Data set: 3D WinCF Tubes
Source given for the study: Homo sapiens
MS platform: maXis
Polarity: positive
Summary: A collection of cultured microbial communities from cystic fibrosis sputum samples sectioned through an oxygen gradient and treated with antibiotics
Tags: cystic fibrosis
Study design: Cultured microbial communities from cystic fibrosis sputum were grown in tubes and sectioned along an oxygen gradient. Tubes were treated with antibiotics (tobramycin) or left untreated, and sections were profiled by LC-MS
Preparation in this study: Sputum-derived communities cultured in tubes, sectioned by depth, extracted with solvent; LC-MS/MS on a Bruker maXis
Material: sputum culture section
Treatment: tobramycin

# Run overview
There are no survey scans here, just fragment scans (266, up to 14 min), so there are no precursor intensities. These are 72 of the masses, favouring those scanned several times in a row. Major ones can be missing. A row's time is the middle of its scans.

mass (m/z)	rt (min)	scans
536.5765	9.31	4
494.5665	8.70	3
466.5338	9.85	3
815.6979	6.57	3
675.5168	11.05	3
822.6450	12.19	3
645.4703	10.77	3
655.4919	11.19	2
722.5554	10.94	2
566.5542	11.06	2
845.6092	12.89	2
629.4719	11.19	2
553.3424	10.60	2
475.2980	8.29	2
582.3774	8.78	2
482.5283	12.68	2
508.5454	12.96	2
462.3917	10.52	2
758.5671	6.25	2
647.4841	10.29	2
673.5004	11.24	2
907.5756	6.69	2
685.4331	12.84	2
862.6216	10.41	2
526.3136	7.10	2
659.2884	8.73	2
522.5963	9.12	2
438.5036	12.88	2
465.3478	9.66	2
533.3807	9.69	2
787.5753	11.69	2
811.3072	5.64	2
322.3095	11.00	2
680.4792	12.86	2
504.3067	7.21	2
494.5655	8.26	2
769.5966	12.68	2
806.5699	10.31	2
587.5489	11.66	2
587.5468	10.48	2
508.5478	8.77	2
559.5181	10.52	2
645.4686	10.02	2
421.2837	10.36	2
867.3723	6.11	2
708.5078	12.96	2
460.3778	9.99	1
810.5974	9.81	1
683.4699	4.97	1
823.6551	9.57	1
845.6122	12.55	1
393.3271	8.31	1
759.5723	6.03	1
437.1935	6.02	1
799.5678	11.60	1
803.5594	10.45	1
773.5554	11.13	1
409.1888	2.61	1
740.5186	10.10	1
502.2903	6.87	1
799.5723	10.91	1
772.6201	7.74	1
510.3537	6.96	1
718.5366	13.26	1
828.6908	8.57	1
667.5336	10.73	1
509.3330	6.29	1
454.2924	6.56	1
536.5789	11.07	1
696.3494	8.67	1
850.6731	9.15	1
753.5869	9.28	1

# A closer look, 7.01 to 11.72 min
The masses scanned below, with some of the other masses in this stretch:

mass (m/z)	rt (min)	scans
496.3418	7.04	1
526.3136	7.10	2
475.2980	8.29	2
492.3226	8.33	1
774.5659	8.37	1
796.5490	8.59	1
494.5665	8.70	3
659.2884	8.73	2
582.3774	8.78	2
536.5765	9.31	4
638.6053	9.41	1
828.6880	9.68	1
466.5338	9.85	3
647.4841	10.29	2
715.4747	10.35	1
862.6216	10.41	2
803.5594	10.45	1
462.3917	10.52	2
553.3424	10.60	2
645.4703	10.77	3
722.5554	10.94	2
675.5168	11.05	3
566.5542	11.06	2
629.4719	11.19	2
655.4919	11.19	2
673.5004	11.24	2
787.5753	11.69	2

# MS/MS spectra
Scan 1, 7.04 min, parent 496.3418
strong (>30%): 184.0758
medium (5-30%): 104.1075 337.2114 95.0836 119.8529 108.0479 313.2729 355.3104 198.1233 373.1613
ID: Fragment formulas: 337.2114 C16H34O5P+, 313.2729 C19H37O3+, 104.1075 C5H14NO+. Ion formula probably C24H51NO7P+.

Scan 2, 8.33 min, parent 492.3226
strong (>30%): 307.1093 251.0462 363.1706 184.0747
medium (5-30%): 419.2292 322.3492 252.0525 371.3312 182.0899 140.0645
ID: Ion formula probably C28H47NO4P+. Another ion of the same compound would help confirm this.

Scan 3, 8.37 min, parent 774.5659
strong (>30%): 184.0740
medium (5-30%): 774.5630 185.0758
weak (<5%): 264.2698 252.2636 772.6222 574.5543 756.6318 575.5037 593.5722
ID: Probably PC 34:2;O, C42H80NO9P, as [M+H]+.

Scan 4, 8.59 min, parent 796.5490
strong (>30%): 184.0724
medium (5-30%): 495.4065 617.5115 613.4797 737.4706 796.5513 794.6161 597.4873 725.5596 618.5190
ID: Neutral losses: C3H9N to 737.4706. Assigned product ions: 737.4706 C41H70O9P+, 617.5115 C39H69O5+. Ion C44H79NO9P+, likely [M+H]+ of C44H78NO9P; structure open.

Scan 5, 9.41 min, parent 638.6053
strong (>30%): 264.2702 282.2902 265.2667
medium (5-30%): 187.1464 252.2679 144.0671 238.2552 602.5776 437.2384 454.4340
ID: Ion formula probably C40H80NO4+. This scan alone may not settle the call.

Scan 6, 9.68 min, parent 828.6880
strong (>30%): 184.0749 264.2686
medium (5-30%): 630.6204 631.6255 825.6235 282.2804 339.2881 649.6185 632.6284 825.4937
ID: No formula scored well. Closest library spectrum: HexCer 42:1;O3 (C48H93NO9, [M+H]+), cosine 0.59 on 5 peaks; too weak to name it.

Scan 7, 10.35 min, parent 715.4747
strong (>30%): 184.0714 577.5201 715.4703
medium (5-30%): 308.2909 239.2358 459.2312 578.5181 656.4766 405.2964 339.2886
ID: No formula scored well. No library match.

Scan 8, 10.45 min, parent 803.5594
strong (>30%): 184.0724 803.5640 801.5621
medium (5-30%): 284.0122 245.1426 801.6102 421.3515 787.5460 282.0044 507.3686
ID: No formula scored well. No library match.

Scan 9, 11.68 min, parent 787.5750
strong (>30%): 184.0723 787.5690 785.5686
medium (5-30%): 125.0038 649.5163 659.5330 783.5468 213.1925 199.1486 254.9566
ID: Ion formula probably C46H80N2O6P+.

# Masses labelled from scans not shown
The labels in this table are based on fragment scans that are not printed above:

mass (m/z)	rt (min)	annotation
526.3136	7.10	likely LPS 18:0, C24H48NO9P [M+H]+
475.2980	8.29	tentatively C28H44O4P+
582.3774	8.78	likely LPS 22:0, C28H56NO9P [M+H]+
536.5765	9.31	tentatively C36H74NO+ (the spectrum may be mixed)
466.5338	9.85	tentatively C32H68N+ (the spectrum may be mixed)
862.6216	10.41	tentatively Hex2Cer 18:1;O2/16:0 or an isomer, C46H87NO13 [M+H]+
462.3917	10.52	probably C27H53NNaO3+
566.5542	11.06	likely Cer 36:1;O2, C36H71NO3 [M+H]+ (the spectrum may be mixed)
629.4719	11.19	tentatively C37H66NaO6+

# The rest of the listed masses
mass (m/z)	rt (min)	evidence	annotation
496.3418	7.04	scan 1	tentatively C24H51NO7P+
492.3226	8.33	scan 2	tentatively C28H47NO4P+
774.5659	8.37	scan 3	likely PC 34:2;O, C42H80NO9P [M+H]+
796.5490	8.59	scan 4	probably C44H78NO9P [M+H]+
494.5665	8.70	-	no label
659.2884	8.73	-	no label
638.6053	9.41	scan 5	tentatively C40H80NO4+
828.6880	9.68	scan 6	no label
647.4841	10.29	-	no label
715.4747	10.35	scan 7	no label
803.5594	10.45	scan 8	no label
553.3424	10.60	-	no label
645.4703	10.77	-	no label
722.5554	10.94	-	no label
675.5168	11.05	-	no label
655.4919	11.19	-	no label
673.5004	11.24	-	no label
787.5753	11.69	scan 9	tentatively C46H80N2O6P+